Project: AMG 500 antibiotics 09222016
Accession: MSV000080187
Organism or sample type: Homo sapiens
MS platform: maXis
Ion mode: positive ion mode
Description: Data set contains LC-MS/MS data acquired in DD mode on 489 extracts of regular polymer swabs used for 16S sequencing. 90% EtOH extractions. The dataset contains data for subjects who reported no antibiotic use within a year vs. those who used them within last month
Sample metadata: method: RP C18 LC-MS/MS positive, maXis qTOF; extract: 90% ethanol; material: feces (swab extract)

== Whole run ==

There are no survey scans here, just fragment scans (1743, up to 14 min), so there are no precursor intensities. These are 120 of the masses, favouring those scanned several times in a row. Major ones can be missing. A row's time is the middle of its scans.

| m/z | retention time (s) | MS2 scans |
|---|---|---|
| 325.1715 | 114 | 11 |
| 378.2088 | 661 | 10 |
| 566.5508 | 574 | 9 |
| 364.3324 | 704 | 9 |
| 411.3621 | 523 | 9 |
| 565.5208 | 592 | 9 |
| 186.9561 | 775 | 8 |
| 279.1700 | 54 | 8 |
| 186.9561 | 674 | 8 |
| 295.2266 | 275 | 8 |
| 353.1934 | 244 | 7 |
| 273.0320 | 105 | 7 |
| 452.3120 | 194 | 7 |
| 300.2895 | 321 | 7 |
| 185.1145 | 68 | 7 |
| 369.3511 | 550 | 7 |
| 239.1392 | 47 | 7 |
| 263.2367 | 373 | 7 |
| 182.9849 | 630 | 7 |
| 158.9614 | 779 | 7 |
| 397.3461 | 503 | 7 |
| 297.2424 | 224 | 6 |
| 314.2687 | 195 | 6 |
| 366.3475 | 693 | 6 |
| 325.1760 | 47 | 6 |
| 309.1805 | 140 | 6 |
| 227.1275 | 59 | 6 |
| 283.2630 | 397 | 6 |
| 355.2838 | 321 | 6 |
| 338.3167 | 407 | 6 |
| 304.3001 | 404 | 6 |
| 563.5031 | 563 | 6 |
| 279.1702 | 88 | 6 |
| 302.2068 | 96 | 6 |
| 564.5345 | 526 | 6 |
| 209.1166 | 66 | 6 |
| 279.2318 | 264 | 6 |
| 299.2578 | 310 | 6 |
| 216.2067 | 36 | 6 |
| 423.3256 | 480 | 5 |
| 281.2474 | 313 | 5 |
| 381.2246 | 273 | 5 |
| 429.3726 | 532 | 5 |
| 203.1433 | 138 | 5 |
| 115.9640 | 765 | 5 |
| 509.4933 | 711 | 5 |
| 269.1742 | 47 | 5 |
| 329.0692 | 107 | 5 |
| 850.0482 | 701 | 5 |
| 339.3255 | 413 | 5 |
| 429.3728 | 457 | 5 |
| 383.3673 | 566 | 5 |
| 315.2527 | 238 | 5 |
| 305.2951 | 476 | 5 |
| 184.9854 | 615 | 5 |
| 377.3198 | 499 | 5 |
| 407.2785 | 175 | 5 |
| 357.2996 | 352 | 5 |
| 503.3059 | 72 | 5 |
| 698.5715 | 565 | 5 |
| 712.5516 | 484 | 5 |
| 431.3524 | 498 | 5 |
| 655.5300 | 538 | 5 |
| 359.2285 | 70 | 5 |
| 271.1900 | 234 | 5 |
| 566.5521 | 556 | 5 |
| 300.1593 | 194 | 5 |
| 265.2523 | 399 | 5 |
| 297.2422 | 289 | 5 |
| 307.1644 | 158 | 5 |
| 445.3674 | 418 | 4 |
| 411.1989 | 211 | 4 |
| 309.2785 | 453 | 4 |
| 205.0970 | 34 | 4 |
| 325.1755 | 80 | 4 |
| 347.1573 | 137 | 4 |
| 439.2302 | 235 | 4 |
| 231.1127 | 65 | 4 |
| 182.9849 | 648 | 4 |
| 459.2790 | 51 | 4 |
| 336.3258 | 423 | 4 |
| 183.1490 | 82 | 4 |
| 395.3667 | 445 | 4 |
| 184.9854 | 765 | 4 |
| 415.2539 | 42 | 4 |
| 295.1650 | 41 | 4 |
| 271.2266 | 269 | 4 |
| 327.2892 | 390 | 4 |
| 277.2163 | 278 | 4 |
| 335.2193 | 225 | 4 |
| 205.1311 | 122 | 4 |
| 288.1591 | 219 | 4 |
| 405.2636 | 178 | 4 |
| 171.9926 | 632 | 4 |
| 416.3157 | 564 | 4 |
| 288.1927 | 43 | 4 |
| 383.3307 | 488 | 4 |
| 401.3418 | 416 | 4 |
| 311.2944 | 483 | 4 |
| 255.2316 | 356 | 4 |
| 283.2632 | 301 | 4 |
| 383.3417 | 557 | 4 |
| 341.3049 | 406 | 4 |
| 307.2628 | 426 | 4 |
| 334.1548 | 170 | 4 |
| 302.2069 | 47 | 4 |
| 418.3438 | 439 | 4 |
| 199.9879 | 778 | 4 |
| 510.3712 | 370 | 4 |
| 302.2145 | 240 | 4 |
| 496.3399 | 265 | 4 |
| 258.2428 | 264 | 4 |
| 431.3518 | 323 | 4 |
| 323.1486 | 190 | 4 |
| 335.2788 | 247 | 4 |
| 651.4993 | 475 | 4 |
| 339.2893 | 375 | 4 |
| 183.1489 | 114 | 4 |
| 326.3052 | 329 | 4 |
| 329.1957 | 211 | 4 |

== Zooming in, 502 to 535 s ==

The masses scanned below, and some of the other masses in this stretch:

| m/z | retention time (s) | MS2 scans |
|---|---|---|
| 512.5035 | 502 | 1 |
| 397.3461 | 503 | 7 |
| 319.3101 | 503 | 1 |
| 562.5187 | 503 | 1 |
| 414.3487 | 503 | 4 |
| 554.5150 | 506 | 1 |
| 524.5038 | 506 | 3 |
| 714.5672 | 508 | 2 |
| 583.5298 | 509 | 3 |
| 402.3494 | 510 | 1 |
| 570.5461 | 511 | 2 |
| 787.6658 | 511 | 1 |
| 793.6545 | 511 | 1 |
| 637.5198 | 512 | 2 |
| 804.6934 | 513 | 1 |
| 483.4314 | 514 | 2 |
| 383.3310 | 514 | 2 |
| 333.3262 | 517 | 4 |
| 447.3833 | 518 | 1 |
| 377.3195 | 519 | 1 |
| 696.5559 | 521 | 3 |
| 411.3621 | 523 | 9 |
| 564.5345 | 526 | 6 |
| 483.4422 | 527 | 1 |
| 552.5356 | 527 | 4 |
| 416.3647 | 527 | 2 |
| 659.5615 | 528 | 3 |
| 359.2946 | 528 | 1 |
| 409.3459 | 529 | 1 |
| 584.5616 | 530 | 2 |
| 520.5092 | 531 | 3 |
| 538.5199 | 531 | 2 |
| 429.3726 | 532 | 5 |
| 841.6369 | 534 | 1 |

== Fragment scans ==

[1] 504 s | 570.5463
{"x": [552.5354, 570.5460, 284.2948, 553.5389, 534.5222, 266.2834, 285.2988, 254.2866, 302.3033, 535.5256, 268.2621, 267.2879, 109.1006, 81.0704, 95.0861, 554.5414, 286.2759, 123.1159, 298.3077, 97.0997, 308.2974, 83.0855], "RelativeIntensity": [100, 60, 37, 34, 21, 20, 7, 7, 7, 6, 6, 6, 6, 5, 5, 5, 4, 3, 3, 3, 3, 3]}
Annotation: Tentatively the lipid Cer 35:0;O3 (C35H71NO4, [M+H]+). Confidence 0.52.
Peak formulas, by exact mass: m/z 81.0704 C6H9+ | m/z 95.0861 C7H11+ | m/z 109.1006 C8H13+ | m/z 266.2834 C18H36N+ | m/z 284.2948 C18H38NO+ | m/z 552.5354 C35H70NO3+ loss of H2O | m/z 570.5460 C35H72NO4+ precursor

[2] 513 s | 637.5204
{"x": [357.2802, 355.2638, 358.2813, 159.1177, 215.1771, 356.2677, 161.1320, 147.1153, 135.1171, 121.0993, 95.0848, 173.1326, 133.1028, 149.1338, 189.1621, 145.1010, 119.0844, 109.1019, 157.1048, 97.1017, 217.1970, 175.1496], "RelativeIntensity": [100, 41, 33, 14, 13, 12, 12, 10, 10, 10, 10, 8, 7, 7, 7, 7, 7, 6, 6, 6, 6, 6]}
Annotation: Ion formula C42H69O4+; adduct and structure open.

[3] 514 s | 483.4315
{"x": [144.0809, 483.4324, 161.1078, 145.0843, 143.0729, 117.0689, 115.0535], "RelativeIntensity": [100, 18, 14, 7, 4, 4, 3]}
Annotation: [M+H]+ of C32H54N2O; probably Tryptamide 482.4, CCCCCCCCCCCCCCCCCCCCCC(=O)NCCc1c[nH]c2ccccc12 or a near isomer. Confidence 0.77. Class: Indoles and derivatives.
Peak formulas, by exact mass: m/z 117.0689 C9H9+ | m/z 144.0809 C10H10N+ | m/z 161.1078 C10H13N2+ | m/z 483.4324 C32H55N2O+ precursor

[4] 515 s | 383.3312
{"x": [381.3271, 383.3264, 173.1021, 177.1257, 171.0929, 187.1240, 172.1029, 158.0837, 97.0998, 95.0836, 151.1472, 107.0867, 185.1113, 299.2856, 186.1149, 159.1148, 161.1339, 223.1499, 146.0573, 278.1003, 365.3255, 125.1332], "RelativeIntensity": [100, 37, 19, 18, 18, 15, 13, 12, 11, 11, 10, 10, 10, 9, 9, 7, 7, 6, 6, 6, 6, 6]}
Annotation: Tentative composition C27H43O+. This scan alone may not settle the call. Much of the strong signal is not assigned to this ion.

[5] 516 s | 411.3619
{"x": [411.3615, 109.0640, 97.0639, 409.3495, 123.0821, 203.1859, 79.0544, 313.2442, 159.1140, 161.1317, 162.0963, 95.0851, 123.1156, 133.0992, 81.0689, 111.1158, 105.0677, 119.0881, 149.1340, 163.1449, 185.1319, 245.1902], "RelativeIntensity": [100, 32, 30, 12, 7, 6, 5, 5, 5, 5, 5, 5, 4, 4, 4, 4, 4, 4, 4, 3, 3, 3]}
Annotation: Likely formula C29H46O ([M+H]+, ion C29H47O+). Confidence 0.75. Class: Steroids and steroid derivatives.
Peak formulas, by exact mass: m/z 79.0544 C6H7+ | m/z 81.0689 C6H9+ | m/z 95.0851 C7H11+ | m/z 97.0639 C6H9O+ | m/z 109.0640 C7H9O+ | m/z 111.1158 C8H15+ | m/z 161.1317 C12H17+ | m/z 185.1319 C14H17+ | m/z 245.1902 C17H25O+ loss of C12H22 | m/z 411.3615 C29H47O+ precursor
Candidates for C29H46O [M+H]+, with the chance of each: Stigmasta-4,22-dien-3-one, CCC(C=CC(C)C1CCC2C3CCC4=CC(=O)CCC4(C)C3CCC12C)C(C)C (14%) | CC(C)=C(C)CCC(C)C1CCC2C3C(C)CC4=CC(=O)CCC4(C)C3CCC12C (7%) | C=C(CCC(C)C1CCC2C3CCC4=CC(=O)CCC4(C)C3CCC12C)C(C)(C)C (6%) | C=C(C)C(C)(C)CCC(C)C1CCC2C3CCC4=CC(=O)CCC4(C)C3CCC12C (5%) | C=C(CCC(C)C1CCC2C3CCC4=CC(=O)CCC4(C)C3CCC12C)C(C)CC (4%) | something else (64%)

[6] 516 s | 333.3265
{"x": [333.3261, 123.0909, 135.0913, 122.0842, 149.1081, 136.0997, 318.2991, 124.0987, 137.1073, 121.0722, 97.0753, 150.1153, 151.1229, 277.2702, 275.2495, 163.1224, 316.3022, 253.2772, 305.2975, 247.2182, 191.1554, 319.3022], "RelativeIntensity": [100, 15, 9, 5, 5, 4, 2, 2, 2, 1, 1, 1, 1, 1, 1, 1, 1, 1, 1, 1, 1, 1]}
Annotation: Ion formula C22H41N2+; adduct and structure open. Confidence 0.99.
Peak formulas, by exact mass: m/z 97.0753 C5H9N2+ | m/z 122.0842 C7H10N2+• | m/z 123.0909 C7H11N2+ | m/z 135.0913 C8H11N2+ loss of C14H30 | m/z 136.0997 C8H12N2+• | m/z 137.1073 C8H13N2+ loss of C14H28 | m/z 149.1081 C9H13N2+ loss of C13H28 | m/z 151.1229 C9H15N2+ loss of C13H26 | m/z 163.1224 C10H15N2+ loss of C12H26 | m/z 333.3261 C22H41N2+ precursor

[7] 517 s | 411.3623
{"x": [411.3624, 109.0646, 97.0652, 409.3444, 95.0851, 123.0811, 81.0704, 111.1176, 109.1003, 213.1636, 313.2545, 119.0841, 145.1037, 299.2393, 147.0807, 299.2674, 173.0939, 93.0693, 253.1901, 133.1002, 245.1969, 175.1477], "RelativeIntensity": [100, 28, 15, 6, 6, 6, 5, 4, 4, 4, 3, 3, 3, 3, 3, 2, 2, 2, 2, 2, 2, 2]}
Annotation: Tentative composition C29H47O+. Confidence 0.76. Class: Steroids and steroid derivatives.
Peak formulas, by exact mass: m/z 81.0704 C6H9+ | m/z 93.0693 C7H9+ | m/z 95.0851 C7H11+ | m/z 97.0652 C6H9O+ | m/z 109.0646 C7H9O+ | m/z 109.1003 C8H13+ | m/z 111.1176 C8H15+ | m/z 123.0811 C8H11O+ | m/z 133.1002 C10H13+ | m/z 147.0807 C10H11O+ | m/z 175.1477 C13H19+ | m/z 213.1636 C16H21+ loss of C13H26O | m/z 411.3624 C29H47O+ precursor
Candidates for C29H46O [M+H]+, with the chance of each: Stigmasta-4,22-dien-3-one, CCC(C=CC(C)C1CCC2C3CCC4=CC(=O)CCC4(C)C3CCC12C)C(C)C (10%) | CC(C)=C(C)CCC(C)C1CCC2C3C(C)CC4=CC(=O)CCC4(C)C3CCC12C (7%) | C=C(CCC(C)C1CCC2C3CCC4=CC(=O)CCC4(C)C3CCC12C)C(C)(C)C (5%) | C=C(C)C(C)(C)CCC(C)C1CCC2C3CCC4=CC(=O)CCC4(C)C3CCC12C (5%) | something else (73%)

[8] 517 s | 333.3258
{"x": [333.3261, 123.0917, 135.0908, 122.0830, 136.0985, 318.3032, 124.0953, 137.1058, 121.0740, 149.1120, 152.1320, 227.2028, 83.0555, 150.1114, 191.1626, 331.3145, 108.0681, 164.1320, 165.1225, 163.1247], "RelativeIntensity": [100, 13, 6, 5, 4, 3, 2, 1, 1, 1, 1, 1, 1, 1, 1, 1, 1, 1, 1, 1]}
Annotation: Likely formula C22H40N2 ([M+H]+, ion C22H41N2+). This scan alone may not settle the call. Confidence 0.74.
Peak formulas, by exact mass: m/z 122.0830 C7H10N2+• | m/z 123.0917 C7H11N2+ | m/z 135.0908 C8H11N2+ loss of C14H30 | m/z 136.0985 C8H12N2+• | m/z 318.3032 C21H38N2+• | m/z 333.3261 C22H41N2+ precursor

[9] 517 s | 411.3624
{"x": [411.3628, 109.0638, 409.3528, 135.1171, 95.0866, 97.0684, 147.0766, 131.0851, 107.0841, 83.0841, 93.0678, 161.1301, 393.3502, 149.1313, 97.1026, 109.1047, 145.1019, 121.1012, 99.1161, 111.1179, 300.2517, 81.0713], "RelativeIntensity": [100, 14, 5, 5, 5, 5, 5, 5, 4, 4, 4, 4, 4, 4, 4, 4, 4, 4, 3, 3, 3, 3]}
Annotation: Tentative composition C29H47O+.

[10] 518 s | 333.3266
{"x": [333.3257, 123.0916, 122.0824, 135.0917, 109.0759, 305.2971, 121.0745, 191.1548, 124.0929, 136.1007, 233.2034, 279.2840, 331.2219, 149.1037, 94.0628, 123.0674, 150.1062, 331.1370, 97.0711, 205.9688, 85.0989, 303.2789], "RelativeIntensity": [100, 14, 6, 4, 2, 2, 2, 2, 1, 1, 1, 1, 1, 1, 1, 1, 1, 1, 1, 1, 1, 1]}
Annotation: Likely formula C22H40N2 ([M+H]+, ion C22H41N2+). Confidence 0.80.
Peak formulas, by exact mass: m/z 109.0759 C6H9N2+ | m/z 123.0916 C7H11N2+ | m/z 135.0917 C8H11N2+ loss of C14H30 | m/z 191.1548 C12H19N2+ loss of C10H22 | m/z 303.2789 C20H35N2+ loss of C2H6 | m/z 333.3257 C22H41N2+ precursor
Candidates for C22H40N2 [M+H]+, with the chance of each: 1-N,4-N-dioctylbenzene-1,4-diamine, CCCCCCCCNc1ccc(NCCCCCCCC)cc1 (10%) | something else (90%)

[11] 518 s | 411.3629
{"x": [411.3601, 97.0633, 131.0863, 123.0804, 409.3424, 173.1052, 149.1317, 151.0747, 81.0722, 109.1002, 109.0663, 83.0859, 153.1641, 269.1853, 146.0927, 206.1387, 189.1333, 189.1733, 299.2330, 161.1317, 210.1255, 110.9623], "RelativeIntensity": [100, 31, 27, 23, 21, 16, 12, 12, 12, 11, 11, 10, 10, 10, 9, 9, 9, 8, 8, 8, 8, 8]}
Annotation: Tentative composition C29H47O+. This scan alone may not settle the call.

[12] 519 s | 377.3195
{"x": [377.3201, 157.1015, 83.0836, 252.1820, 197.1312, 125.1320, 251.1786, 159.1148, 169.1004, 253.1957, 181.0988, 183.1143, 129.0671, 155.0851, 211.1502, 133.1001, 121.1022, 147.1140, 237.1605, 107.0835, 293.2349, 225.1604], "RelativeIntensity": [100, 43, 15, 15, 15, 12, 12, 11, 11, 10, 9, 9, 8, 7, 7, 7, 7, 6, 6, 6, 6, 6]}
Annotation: Ion formula C28H41+; adduct and structure open. This scan alone may not settle the call.

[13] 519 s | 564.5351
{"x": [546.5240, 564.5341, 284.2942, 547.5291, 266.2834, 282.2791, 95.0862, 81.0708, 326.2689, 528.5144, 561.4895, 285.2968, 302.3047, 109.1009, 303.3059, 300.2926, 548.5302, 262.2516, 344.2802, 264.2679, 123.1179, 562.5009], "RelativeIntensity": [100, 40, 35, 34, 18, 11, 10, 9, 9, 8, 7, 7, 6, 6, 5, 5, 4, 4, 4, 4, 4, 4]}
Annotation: Likely formula C36H69NO3 ([M+H]+, ion C36H70NO3+). Confidence 0.96. Class: Sphingolipids.
Peak formulas, by exact mass: m/z 81.0708 C6H9+ | m/z 95.0862 C7H11+ | m/z 109.1009 C8H13+ | m/z 266.2834 C18H36N+ | m/z 282.2791 C18H36NO+ | m/z 284.2942 C18H38NO+ | m/z 302.3047 C18H40NO2+ | m/z 326.2689 C19H36NO3+ | m/z 528.5144 C36H66NO+ loss of 2 H2O | m/z 546.5240 C36H68NO2+ loss of H2O | m/z 564.5341 C36H70NO3+ precursor

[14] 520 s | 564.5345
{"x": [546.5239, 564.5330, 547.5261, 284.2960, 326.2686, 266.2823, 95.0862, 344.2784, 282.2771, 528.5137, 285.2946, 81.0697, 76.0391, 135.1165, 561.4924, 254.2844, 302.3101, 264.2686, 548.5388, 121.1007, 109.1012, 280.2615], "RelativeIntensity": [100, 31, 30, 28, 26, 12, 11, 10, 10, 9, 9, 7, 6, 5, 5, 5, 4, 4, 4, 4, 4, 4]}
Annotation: Likely formula C36H69NO3 ([M+H]+, ion C36H70NO3+). Confidence 0.90.
Peak formulas, by exact mass: m/z 76.0391 C2H6NO2+ | m/z 81.0697 C6H9+ | m/z 95.0862 C7H11+ | m/z 135.1165 C10H15+ | m/z 254.2844 C17H36N+ | m/z 264.2686 C18H34N+ | m/z 326.2686 C19H36NO3+ | m/z 528.5137 C36H66NO+ loss of 2 H2O | m/z 546.5239 C36H68NO2+ loss of H2O | m/z 564.5330 C36H70NO3+ precursor

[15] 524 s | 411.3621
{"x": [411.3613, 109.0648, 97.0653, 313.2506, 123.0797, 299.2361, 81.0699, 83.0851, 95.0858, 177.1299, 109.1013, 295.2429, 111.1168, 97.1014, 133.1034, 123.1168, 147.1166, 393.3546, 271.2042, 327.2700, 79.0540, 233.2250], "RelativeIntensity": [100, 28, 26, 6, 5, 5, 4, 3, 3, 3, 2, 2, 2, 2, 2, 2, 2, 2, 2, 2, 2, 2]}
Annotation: Likely formula C29H46O ([M+H]+, ion C29H47O+). Confidence 0.96.
Peak formulas, by exact mass: m/z 79.0540 C6H7+ | m/z 81.0699 C6H9+ | m/z 83.0851 C6H11+ | m/z 95.0858 C7H11+ | m/z 97.0653 C6H9O+ | m/z 97.1014 C7H13+ | m/z 109.0648 C7H9O+ | m/z 109.1013 C8H13+ | m/z 111.1168 C8H15+ | m/z 123.0797 C8H11O+ | m/z 123.1168 C9H15+ | m/z 147.1166 C11H15+ | m/z 295.2429 C22H31+ loss of C7H16O | m/z 299.2361 C21H31O+ loss of C8H16
Candidates for C29H46O [M+H]+, with the chance of each: Stigmasta-4,22-dien-3-one, CCC(C=CC(C)C1CCC2C3CCC4=CC(=O)CCC4(C)C3CCC12C)C(C)C (21%) | C=C(CCC(C)C1CCC2C3CCC4=CC(=O)CCC4(C)C3CCC12C)C(C)CC (3%) | something else (76%)

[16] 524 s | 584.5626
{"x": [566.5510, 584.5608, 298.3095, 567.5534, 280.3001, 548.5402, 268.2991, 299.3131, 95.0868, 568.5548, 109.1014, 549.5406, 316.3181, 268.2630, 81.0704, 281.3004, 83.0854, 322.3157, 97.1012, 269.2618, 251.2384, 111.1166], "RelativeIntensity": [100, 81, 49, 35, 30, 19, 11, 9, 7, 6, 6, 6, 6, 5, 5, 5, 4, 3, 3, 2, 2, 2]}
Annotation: Likely formula C36H73NO4 ([M+H]+, ion C36H74NO4+). Confidence 0.99. Class: Sphingolipids.
Peak formulas, by exact mass: m/z 81.0704 C6H9+ | m/z 109.1014 C8H13+ | m/z 268.2630 C17H34NO+ | m/z 268.2991 C18H38N+ | m/z 280.3001 C19H38N+ | m/z 298.3095 C19H40NO+ | m/z 548.5402 C36H70NO2+ loss of 2 H2O | m/z 566.5510 C36H72NO3+ loss of H2O | m/z 584.5608 C36H74NO4+ precursor

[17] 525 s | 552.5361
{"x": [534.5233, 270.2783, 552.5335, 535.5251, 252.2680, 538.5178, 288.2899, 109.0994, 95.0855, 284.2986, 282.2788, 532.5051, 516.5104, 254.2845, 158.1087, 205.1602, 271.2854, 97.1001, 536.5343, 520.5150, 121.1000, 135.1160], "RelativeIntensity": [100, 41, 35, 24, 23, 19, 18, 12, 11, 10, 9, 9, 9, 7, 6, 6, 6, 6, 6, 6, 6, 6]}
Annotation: Likely formula C35H69NO3 ([M+H]+, ion C35H70NO3+). Confidence 0.94. Class: Sphingolipids.
Peak formulas, by exact mass: m/z 95.0855 C7H11+ | m/z 97.1001 C7H13+ | m/z 135.1160 C10H15+ | m/z 252.2680 C17H34N+ | m/z 254.2845 C17H36N+ | m/z 270.2783 C17H36NO+ | m/z 282.2788 C18H36NO+ | m/z 288.2899 C17H38NO2+ | m/z 534.5233 C35H68NO2+ loss of H2O | m/z 538.5178 C34H68NO3+ loss of CH2 | m/z 552.5335 C35H70NO3+ precursor

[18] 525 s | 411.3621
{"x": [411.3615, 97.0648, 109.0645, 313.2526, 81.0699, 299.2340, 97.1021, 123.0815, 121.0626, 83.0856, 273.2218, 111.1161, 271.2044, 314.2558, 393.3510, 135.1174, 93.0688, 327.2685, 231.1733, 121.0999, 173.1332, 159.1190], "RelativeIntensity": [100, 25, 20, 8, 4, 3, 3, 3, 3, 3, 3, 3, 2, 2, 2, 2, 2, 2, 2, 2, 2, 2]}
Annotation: Likely formula C29H46O ([M+H]+, ion C29H47O+). Confidence 0.95. Class: Steroids and steroid derivatives.
Peak formulas, by exact mass: m/z 81.0699 C6H9+ | m/z 83.0856 C6H11+ | m/z 97.0648 C6H9O+ | m/z 97.1021 C7H13+ | m/z 109.0645 C7H9O+ | m/z 111.1161 C8H15+ | m/z 135.1174 C10H15+ | m/z 173.1332 C13H17+ | m/z 231.1733 C16H23O+ loss of C13H24 | m/z 273.2218 C19H29O+ loss of C10H18 | m/z 313.2526 C22H33O+ loss of C7H14 | m/z 327.2685 C23H35O+ loss of C6H12 | m/z 393.3510 C29H45+ loss of H2O | m/z 411.3615 C29H47O+ precursor
Candidates for C29H46O [M+H]+, with the chance of each: Stigmasta-4,22-dien-3-one, CCC(C=CC(C)C1CCC2C3CCC4=CC(=O)CCC4(C)C3CCC12C)C(C)C (21%) | C=C(CCC(C)C1CCC2C3CCC4=CC(=O)CCC4(C)C3CCC12C)C(C)CC (3%) | something else (76%)

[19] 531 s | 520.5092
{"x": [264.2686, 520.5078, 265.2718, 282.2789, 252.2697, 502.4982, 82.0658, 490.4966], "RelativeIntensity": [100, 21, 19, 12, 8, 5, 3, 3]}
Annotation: Fragments are those of a ceramide. Mass fits Cer 18:1;O2/16:0, C34H67NO3, as [M+H-H2O]+.
Peak formulas, by exact mass: m/z 264.2686 C18H34N+ | m/z 282.2789 C18H36NO+ | m/z 502.4982 C34H64NO+ loss of H2O | m/z 520.5078 C34H66NO2+ precursor

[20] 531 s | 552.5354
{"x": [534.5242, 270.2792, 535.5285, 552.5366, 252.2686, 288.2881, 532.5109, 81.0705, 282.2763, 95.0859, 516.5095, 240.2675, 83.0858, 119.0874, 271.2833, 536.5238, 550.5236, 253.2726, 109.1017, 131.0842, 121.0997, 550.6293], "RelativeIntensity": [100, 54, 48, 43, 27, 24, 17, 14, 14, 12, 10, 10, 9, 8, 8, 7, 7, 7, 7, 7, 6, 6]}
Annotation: Likely formula C35H69NO3 ([M+H]+, ion C35H70NO3+). Confidence 0.96.
Peak formulas, by exact mass: m/z 81.0705 C6H9+ | m/z 83.0858 C6H11+ | m/z 95.0859 C7H11+ | m/z 109.1017 C8H13+ | m/z 240.2675 C16H34N+ | m/z 252.2686 C17H34N+ | m/z 270.2792 C17H36NO+ | m/z 534.5242 C35H68NO2+ loss of H2O | m/z 552.5366 C35H70NO3+ precursor

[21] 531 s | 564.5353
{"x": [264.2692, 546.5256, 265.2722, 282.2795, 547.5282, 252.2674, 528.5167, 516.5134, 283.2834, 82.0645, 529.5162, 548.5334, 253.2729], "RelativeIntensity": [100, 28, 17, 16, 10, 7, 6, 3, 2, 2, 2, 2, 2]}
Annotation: Cer 18:1;O2/18:1, C36H69NO3, [M+H]+; ceramide by its class-specific fragments.
Peak formulas, by exact mass: m/z 264.2692 C18H34N+ | m/z 282.2795 C18H36NO+ | m/z 546.5256 C36H68NO2+ loss of H2O

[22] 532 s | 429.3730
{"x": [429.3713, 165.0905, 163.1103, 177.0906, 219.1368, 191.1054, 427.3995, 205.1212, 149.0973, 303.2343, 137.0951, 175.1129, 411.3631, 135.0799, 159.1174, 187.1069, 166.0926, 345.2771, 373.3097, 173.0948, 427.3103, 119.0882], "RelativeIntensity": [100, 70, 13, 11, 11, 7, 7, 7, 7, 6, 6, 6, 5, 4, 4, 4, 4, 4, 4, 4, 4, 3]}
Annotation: Ion formula C29H49O2+; adduct and structure open. Confidence 0.98.
Peak formulas, by exact mass: m/z 135.0799 C9H11O+ | m/z 137.0951 C9H13O+ | m/z 159.1174 C12H15+ | m/z 165.0905 C10H13O2+ | m/z 177.0906 C11H13O2+ | m/z 205.1212 C13H17O2+ | m/z 373.3097 C25H41O2+ loss of C4H8 | m/z 411.3631 C29H47O+ loss of H2O | m/z 429.3713 C29H49O2+ precursor

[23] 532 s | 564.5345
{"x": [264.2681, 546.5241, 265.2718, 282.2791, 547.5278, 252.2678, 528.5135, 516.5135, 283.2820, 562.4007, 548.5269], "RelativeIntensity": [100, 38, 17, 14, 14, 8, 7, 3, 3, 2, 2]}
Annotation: Cer 18:1;O2/18:1, C36H69NO3, [M+H]+; ceramide by its class-specific fragments.
Peak formulas, by exact mass: m/z 252.2678 C17H34N+ | m/z 264.2681 C18H34N+ | m/z 282.2791 C18H36NO+ | m/z 528.5135 C36H66NO+ loss of 2 H2O | m/z 546.5241 C36H68NO2+ loss of H2O

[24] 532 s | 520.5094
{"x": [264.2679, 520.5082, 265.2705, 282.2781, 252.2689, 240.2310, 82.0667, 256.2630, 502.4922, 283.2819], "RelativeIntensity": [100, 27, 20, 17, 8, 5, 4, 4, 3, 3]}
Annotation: Ion formula C34H66NO2+; adduct and structure open. Confidence 1.00. Class: Sphingolipids.
Peak formulas, by exact mass: m/z 252.2689 C17H34N+ | m/z 264.2679 C18H34N+ | m/z 282.2781 C18H36NO+ | m/z 520.5082 C34H66NO2+ precursor

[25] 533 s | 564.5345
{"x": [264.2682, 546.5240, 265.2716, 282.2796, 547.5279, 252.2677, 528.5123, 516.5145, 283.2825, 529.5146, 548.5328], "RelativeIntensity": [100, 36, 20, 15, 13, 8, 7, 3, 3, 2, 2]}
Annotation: ceramide; Cer 18:1;O2/18:1; C36H69NO3; [M+H]+.
Peak formulas, by exact mass: m/z 252.2677 C17H34N+ | m/z 264.2682 C18H34N+ | m/z 282.2796 C18H36NO+ | m/z 528.5123 C36H66NO+ loss of 2 H2O | m/z 546.5240 C36H68NO2+ loss of H2O

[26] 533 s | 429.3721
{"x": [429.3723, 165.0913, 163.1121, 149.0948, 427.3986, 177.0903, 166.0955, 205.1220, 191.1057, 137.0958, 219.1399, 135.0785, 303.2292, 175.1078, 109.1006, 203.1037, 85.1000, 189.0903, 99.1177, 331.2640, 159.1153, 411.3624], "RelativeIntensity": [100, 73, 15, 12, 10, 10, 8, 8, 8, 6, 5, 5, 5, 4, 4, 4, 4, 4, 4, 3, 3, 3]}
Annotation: Ion formula C29H49O2+; adduct and structure open. Confidence 0.99.
Peak formulas, by exact mass: m/z 99.1177 C7H15+ | m/z 109.1006 C8H13+ | m/z 137.0958 C9H13O+ | m/z 163.1121 C11H15O+ | m/z 165.0913 C10H13O2+ | m/z 177.0903 C11H13O2+ | m/z 189.0903 C12H13O2+ | m/z 191.1057 C12H15O2+ | m/z 205.1220 C13H17O2+ | m/z 331.2640 C22H35O2+ loss of C7H14 | m/z 411.3624 C29H47O+ loss of H2O | m/z 429.3723 C29H49O2+ precursor

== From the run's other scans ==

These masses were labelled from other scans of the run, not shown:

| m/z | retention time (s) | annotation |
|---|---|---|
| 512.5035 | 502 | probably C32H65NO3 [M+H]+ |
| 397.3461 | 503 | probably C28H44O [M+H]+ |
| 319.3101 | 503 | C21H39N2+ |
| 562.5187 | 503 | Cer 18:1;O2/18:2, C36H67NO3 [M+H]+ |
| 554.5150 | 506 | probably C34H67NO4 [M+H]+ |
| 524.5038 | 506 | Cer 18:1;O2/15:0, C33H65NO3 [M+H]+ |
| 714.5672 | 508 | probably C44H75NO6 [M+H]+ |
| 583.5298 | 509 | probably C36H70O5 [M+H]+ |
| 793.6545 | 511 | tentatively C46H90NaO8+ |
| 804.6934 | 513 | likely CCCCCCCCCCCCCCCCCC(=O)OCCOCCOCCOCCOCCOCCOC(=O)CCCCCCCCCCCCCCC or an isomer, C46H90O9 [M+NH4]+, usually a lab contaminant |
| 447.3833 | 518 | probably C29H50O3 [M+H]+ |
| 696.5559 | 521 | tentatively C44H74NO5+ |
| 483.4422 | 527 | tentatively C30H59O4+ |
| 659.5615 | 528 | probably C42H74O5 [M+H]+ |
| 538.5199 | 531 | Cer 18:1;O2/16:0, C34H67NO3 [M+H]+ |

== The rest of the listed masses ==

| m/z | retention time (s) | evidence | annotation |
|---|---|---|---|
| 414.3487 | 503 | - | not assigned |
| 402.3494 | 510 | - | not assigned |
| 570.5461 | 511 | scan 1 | tentatively Cer 35:0;O3, C35H71NO4 [M+H]+ |
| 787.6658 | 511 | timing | probably [M+H]+ of the molecule that gives 804.6934 (C46H90O9), usually a lab contaminant |
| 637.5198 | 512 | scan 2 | probably C42H69O4+ |
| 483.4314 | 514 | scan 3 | likely Tryptamide 482.4 or an isomer, C32H54N2O [M+H]+ |
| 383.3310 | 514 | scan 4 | tentatively C27H43O+ (the spectrum may be mixed) |
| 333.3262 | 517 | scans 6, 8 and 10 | probably C22H40N2 [M+H]+ |
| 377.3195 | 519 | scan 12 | probably C28H41+ |
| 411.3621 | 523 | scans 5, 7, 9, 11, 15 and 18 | probably C29H46O [M+H]+ |
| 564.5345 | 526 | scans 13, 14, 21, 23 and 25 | Cer 18:1;O2/18:1, C36H69NO3 [M+H]+ |
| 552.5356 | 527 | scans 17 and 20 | probably C35H69NO3 [M+H]+ |
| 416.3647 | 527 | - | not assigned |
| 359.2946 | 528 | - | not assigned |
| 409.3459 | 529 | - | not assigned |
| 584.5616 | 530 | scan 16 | probably C36H73NO4 [M+H]+ |
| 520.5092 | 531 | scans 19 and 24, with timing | probably [M+H-H2O]+ of the molecule that gives 538.5199 (Cer 18:1;O2/16:0) |
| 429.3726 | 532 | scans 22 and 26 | C29H49O2+ |
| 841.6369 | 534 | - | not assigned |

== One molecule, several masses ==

- At 513 s, 2 masses probably come from one molecule, likely CCCCCCCCCCCCCCCCCC(=O)OCCOCCOCCOCCOCCOCCOC(=O)CCCCCCCCCCCCCCC or an isomer (C46H90O9), usually a lab contaminant: 804.6934 [M+NH4]+ and 787.6658 [M+H]+.
- At 531 s, 2 masses probably come from one molecule, Cer 18:1;O2/16:0 (C34H67NO3): 538.5199 [M+H]+ and 520.5092 [M+H-H2O]+.